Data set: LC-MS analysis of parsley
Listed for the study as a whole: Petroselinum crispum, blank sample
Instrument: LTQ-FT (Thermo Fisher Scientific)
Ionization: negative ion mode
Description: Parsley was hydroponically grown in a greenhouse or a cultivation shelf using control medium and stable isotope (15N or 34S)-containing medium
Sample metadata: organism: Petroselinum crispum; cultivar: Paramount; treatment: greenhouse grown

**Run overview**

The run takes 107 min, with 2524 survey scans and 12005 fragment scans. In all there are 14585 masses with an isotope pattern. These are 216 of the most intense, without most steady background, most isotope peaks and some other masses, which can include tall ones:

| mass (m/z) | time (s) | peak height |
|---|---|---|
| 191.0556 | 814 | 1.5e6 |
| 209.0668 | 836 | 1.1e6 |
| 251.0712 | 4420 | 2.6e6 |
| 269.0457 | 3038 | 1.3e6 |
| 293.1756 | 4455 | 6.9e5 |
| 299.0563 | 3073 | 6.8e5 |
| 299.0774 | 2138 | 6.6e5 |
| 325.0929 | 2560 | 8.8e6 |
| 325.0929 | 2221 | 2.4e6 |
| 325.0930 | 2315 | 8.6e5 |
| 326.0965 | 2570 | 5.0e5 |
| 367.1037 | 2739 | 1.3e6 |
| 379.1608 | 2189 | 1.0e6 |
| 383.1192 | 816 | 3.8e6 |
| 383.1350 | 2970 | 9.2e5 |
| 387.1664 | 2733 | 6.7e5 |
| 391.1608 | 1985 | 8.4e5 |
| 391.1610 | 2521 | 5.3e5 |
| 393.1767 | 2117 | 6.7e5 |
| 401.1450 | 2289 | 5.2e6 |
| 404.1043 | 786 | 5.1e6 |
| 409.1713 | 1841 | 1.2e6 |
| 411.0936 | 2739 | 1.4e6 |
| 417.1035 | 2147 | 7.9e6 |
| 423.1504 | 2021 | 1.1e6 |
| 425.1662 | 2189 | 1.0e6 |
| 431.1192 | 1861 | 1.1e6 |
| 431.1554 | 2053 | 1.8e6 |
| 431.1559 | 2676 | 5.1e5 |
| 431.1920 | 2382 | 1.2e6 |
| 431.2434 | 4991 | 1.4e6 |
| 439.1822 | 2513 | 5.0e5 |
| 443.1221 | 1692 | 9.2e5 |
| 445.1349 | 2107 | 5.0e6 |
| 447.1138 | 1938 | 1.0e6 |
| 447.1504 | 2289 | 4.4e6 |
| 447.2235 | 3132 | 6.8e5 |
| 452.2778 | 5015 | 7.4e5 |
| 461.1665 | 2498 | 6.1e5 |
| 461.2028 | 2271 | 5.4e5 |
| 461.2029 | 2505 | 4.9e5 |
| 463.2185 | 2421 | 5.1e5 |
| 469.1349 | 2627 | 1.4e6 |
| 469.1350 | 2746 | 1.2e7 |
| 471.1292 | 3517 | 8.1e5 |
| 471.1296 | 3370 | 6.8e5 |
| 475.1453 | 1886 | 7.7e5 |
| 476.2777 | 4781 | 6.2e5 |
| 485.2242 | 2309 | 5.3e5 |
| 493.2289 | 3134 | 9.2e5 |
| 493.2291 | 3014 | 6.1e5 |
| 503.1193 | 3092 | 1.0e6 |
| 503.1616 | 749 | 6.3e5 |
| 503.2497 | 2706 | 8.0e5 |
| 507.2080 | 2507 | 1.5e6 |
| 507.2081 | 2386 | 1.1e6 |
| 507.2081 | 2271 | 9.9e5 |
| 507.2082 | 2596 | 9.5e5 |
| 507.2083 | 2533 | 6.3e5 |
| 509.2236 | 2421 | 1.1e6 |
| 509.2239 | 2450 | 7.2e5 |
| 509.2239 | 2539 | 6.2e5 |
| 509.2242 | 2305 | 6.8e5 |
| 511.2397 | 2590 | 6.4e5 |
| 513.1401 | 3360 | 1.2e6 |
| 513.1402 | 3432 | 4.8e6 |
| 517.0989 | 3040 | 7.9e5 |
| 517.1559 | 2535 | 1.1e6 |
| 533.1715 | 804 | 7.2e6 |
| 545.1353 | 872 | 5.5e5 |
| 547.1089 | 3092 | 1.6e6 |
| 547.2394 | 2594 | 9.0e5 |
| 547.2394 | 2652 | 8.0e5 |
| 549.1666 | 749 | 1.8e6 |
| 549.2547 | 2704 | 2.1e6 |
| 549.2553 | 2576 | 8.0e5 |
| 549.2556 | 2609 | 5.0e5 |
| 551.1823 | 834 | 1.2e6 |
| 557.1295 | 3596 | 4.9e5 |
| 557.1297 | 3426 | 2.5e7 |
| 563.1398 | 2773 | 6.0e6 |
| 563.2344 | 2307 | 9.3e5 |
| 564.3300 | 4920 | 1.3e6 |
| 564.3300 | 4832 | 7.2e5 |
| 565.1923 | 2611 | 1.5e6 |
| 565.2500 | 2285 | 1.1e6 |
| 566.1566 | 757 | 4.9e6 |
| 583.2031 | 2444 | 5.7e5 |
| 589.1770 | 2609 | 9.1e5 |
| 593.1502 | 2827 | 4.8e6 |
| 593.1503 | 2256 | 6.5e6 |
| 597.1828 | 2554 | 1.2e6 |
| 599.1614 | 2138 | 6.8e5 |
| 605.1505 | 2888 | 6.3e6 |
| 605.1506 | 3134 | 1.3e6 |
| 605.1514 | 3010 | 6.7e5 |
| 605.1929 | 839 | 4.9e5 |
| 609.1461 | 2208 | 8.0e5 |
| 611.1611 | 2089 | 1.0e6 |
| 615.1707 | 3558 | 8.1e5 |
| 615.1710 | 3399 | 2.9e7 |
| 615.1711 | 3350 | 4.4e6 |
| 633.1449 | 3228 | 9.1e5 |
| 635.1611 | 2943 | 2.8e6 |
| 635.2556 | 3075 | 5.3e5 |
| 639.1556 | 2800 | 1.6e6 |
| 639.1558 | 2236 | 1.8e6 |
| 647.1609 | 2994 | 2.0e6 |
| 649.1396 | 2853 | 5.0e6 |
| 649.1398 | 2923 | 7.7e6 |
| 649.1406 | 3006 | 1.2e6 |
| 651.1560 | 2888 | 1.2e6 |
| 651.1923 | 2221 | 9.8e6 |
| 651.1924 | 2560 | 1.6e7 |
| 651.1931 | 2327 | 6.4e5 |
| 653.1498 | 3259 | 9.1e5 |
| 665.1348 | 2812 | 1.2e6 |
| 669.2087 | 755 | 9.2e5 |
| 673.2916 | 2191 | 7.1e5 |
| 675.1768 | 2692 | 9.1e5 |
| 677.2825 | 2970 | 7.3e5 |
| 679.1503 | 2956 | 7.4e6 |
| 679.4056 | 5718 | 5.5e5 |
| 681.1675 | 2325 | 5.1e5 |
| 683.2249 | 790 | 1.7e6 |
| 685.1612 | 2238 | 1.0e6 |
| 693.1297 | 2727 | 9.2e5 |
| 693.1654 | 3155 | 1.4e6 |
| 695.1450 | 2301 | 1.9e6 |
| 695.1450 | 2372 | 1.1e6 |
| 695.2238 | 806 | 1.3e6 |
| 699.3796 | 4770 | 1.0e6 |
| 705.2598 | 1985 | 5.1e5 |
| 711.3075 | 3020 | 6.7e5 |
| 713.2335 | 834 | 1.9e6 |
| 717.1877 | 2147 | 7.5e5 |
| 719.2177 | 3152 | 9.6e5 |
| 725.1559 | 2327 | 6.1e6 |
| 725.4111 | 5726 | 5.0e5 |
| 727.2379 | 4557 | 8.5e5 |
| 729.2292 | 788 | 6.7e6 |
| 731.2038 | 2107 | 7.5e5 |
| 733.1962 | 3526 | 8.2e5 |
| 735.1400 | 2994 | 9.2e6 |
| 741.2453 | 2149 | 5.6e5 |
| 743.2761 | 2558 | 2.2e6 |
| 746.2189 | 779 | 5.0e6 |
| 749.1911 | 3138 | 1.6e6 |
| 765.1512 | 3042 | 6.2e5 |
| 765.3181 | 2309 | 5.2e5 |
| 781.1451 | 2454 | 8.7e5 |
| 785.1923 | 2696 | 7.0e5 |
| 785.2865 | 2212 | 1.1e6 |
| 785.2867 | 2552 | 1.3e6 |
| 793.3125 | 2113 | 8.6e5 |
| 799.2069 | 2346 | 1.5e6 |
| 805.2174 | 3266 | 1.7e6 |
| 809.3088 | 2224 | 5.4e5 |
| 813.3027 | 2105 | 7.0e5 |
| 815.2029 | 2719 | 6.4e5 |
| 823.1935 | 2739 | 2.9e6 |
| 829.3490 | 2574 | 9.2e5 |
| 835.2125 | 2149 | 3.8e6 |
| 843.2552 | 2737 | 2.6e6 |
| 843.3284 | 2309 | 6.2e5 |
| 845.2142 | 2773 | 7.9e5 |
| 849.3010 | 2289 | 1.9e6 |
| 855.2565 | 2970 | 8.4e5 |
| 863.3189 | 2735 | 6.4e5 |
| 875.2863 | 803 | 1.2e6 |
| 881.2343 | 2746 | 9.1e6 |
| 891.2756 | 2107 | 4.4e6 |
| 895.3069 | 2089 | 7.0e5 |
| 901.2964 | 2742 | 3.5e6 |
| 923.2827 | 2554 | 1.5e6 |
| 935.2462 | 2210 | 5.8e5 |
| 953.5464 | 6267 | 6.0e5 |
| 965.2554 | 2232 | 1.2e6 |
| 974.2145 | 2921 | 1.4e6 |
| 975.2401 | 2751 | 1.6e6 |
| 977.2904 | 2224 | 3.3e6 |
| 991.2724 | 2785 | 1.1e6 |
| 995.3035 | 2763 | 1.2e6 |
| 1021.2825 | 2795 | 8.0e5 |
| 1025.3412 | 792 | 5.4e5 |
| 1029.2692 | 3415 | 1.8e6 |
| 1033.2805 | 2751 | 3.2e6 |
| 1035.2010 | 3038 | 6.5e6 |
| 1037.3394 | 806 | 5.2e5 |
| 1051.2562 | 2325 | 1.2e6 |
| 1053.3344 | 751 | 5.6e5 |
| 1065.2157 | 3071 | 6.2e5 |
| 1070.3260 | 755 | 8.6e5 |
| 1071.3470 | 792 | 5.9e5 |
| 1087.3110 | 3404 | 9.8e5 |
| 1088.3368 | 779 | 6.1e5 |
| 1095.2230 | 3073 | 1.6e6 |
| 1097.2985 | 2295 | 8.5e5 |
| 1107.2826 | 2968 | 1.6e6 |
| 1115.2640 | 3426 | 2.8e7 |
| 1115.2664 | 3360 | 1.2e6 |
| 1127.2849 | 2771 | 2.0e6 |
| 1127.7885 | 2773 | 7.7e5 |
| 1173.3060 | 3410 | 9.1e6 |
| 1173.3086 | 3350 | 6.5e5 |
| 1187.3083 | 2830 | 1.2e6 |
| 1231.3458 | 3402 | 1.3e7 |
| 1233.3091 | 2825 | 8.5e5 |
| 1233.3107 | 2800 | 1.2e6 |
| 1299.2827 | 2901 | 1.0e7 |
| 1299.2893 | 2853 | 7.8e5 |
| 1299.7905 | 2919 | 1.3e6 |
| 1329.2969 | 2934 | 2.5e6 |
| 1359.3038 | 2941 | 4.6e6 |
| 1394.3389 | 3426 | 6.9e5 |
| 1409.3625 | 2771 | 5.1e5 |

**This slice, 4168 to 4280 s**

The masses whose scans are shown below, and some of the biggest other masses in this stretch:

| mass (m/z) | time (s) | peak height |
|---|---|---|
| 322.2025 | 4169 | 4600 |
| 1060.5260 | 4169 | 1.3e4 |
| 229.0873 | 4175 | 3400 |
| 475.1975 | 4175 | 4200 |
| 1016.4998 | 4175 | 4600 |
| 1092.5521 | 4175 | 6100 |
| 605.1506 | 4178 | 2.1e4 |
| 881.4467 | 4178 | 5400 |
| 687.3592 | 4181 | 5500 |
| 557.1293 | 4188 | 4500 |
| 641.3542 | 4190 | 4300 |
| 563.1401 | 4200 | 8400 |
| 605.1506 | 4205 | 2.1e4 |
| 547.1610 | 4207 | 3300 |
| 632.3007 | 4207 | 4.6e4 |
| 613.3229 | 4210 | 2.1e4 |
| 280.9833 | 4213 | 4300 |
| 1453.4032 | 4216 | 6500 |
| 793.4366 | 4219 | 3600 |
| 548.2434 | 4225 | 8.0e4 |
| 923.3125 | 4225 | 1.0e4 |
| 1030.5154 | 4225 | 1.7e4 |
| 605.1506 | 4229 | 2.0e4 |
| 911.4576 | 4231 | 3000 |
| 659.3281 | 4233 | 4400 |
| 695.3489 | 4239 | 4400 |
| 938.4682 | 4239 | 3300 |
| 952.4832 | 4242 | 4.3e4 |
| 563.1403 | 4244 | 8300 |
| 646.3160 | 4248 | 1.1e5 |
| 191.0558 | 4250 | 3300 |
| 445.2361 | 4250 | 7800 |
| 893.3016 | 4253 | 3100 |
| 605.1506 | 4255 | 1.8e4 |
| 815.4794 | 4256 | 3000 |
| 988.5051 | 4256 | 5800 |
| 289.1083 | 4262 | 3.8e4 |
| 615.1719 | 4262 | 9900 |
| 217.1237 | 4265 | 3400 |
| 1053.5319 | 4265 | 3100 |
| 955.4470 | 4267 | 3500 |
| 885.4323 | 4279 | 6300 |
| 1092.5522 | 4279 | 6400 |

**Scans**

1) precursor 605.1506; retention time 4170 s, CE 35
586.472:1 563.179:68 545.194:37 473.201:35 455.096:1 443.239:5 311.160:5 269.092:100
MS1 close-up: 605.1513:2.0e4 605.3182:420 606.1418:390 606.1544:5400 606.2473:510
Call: Tentative composition C28H29O15-. A better scan would help confirm this. Some main peaks are unassigned, so the spectrum may be mixed.

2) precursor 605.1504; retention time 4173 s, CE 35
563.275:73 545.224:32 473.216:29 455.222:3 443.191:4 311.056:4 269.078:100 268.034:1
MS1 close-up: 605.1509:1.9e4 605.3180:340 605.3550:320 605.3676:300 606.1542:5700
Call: Tentative composition C28H29O15-. A better scan would help confirm this. Some main peaks are unassigned, so the spectrum may be mixed.

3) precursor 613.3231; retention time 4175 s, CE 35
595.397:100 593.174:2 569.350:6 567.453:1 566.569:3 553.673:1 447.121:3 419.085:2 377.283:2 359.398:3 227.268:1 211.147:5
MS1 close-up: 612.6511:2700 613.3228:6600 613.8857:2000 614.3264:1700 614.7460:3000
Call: Tentative composition C31H49O12-. A better scan would help confirm this. Some main peaks are unassigned, so the spectrum may be mixed. The spectrum may be mixed.

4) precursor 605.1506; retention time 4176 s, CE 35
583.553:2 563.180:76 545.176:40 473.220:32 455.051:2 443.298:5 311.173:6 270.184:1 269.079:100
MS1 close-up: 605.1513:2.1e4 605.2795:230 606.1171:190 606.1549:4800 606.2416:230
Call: Tentative composition C28H29O15-. A better scan would help confirm this. Some main peaks are unassigned, so the spectrum may be mixed.

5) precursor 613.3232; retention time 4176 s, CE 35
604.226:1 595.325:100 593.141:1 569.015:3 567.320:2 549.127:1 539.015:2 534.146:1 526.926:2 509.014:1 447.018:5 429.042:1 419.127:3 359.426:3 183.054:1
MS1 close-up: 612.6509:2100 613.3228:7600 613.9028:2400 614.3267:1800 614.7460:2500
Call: Tentative composition C31H49O12-. A better scan would help confirm this. Some main peaks are unassigned, so the spectrum may be mixed.

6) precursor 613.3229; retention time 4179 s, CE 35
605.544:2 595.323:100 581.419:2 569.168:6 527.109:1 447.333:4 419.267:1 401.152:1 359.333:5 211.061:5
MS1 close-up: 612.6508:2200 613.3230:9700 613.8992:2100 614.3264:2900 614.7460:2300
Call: Tentative composition C31H49O12-. A better scan would help confirm this. Some main peaks are unassigned, so the spectrum may be mixed.

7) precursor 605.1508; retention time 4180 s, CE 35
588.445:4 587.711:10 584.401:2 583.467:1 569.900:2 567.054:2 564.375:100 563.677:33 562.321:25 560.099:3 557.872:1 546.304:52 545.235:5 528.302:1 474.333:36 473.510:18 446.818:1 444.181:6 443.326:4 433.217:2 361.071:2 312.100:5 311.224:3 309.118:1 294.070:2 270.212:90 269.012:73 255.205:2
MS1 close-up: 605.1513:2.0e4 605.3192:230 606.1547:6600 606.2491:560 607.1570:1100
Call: Tentative composition C28H29O15-. A better scan would help confirm this. Some main peaks are unassigned, so the spectrum may be mixed.

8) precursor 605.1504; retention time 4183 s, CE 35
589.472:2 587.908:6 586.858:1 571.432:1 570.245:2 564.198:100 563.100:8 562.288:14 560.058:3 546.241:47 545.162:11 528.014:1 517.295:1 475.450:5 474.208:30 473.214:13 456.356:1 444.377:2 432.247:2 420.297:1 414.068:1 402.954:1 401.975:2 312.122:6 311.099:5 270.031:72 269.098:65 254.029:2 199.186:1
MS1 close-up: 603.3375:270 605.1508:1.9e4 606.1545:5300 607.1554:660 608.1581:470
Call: Tentative composition C28H29O15-. Some main peaks are unassigned, so the spectrum may be mixed.

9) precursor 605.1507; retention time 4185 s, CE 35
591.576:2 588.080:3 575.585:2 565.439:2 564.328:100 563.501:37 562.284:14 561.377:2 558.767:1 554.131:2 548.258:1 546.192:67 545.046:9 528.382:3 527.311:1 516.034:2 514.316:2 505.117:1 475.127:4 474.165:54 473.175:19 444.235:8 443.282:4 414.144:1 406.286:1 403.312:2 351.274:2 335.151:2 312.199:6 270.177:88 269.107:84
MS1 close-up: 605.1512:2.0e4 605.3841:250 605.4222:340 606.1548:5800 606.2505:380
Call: Tentative composition C28H29O15-. A better scan would help confirm this. Some main peaks are unassigned, so the spectrum may be mixed.

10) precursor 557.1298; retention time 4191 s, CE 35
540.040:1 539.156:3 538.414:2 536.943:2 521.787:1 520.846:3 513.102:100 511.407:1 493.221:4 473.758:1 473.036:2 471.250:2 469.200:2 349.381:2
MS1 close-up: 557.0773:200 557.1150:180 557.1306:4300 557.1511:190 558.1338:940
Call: Tentative formulas, best first: C27H25O13-, score 0.70. If right, neutral C27H26O13, [M-H]-.

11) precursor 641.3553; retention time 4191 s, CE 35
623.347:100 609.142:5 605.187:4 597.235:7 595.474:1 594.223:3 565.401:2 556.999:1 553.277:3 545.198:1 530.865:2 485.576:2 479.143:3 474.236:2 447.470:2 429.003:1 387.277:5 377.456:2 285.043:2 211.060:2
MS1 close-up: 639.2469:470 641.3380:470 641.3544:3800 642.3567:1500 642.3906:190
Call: Tentative formulas, best first: C34H49N4O8-, score 0.15. Neutral losses: H2O to 623.347.

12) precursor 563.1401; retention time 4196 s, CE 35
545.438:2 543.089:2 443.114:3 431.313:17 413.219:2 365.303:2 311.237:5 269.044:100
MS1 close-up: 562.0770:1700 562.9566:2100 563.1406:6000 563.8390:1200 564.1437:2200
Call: The ion is C26H27O14-. A better scan would help confirm this.

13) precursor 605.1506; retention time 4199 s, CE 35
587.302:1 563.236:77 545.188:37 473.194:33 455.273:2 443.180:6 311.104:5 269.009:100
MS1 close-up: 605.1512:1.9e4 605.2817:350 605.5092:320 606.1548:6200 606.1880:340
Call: Tentative composition C28H29O15-. Some main peaks are unassigned, so the spectrum may be mixed.

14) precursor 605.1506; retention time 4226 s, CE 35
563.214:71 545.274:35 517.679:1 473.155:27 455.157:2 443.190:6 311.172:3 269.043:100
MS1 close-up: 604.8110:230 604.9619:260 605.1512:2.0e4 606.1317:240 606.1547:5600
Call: Tentative composition C28H29O15-. A better scan would help confirm this. Some main peaks are unassigned, so the spectrum may be mixed.

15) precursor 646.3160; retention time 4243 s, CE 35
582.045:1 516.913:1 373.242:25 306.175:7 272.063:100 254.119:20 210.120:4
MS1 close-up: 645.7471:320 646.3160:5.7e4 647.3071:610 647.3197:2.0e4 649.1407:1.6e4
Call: Tentative formulas, best first: C33H48N3O8S-, score 0.23.

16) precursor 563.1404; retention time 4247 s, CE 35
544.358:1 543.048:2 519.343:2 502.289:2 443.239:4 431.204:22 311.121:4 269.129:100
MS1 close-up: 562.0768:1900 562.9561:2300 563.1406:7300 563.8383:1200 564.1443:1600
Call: The ion is C26H27O14-. A better scan would help confirm this. Some main peaks are unassigned, so the spectrum may be mixed.

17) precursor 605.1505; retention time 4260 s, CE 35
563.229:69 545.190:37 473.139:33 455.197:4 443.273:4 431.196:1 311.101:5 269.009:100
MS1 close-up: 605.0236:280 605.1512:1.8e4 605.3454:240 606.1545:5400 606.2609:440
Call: Tentative composition C28H29O15-. Some main peaks are unassigned, so the spectrum may be mixed.

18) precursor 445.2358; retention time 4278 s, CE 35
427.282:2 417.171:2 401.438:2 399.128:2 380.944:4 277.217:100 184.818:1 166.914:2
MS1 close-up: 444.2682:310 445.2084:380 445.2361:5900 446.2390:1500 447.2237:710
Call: Tentative formulas, best first: C22H38O7P-, score 0.76. If right, neutral C22H39O7P, [M-H]-.

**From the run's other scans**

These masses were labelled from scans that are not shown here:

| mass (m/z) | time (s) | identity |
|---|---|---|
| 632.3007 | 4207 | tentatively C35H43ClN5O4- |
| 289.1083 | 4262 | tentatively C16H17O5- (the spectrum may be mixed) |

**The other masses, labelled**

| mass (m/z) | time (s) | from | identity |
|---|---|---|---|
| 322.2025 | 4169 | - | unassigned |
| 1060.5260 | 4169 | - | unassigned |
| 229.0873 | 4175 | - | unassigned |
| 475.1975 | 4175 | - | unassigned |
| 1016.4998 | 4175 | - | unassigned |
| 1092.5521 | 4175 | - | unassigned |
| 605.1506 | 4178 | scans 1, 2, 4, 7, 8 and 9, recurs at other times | tentatively C28H29O15- (the spectrum may be mixed) (perhaps background, or a peak's tail) |
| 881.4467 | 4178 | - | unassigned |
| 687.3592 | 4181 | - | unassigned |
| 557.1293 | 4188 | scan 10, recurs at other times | unassigned (perhaps background, or a peak's tail) |
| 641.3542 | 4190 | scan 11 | unassigned |
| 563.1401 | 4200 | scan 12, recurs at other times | probably C26H27O14- (perhaps background, or a peak's tail) |
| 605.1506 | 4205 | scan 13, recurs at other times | tentatively C28H29O15- (the spectrum may be mixed) (perhaps background, or a peak's tail) |
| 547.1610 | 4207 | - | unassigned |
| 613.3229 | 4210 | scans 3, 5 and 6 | tentatively C31H49O12- (the spectrum may be mixed) |
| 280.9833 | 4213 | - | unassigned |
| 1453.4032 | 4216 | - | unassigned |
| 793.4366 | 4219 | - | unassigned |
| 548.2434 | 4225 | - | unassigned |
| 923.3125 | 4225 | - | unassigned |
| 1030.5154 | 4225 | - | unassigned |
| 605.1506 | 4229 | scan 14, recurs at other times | tentatively C28H29O15- (the spectrum may be mixed) (perhaps background, or a peak's tail) |
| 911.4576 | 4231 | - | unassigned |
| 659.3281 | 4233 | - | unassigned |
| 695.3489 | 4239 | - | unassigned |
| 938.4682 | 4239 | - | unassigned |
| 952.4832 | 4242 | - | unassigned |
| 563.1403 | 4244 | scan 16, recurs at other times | probably C26H27O14- (the spectrum may be mixed) (perhaps background, or a peak's tail) |
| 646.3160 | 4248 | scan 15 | unassigned |
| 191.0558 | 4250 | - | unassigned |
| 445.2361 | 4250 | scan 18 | unassigned |
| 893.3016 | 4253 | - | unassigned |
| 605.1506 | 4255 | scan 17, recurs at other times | tentatively C28H29O15- (the spectrum may be mixed) (perhaps background, or a peak's tail) |
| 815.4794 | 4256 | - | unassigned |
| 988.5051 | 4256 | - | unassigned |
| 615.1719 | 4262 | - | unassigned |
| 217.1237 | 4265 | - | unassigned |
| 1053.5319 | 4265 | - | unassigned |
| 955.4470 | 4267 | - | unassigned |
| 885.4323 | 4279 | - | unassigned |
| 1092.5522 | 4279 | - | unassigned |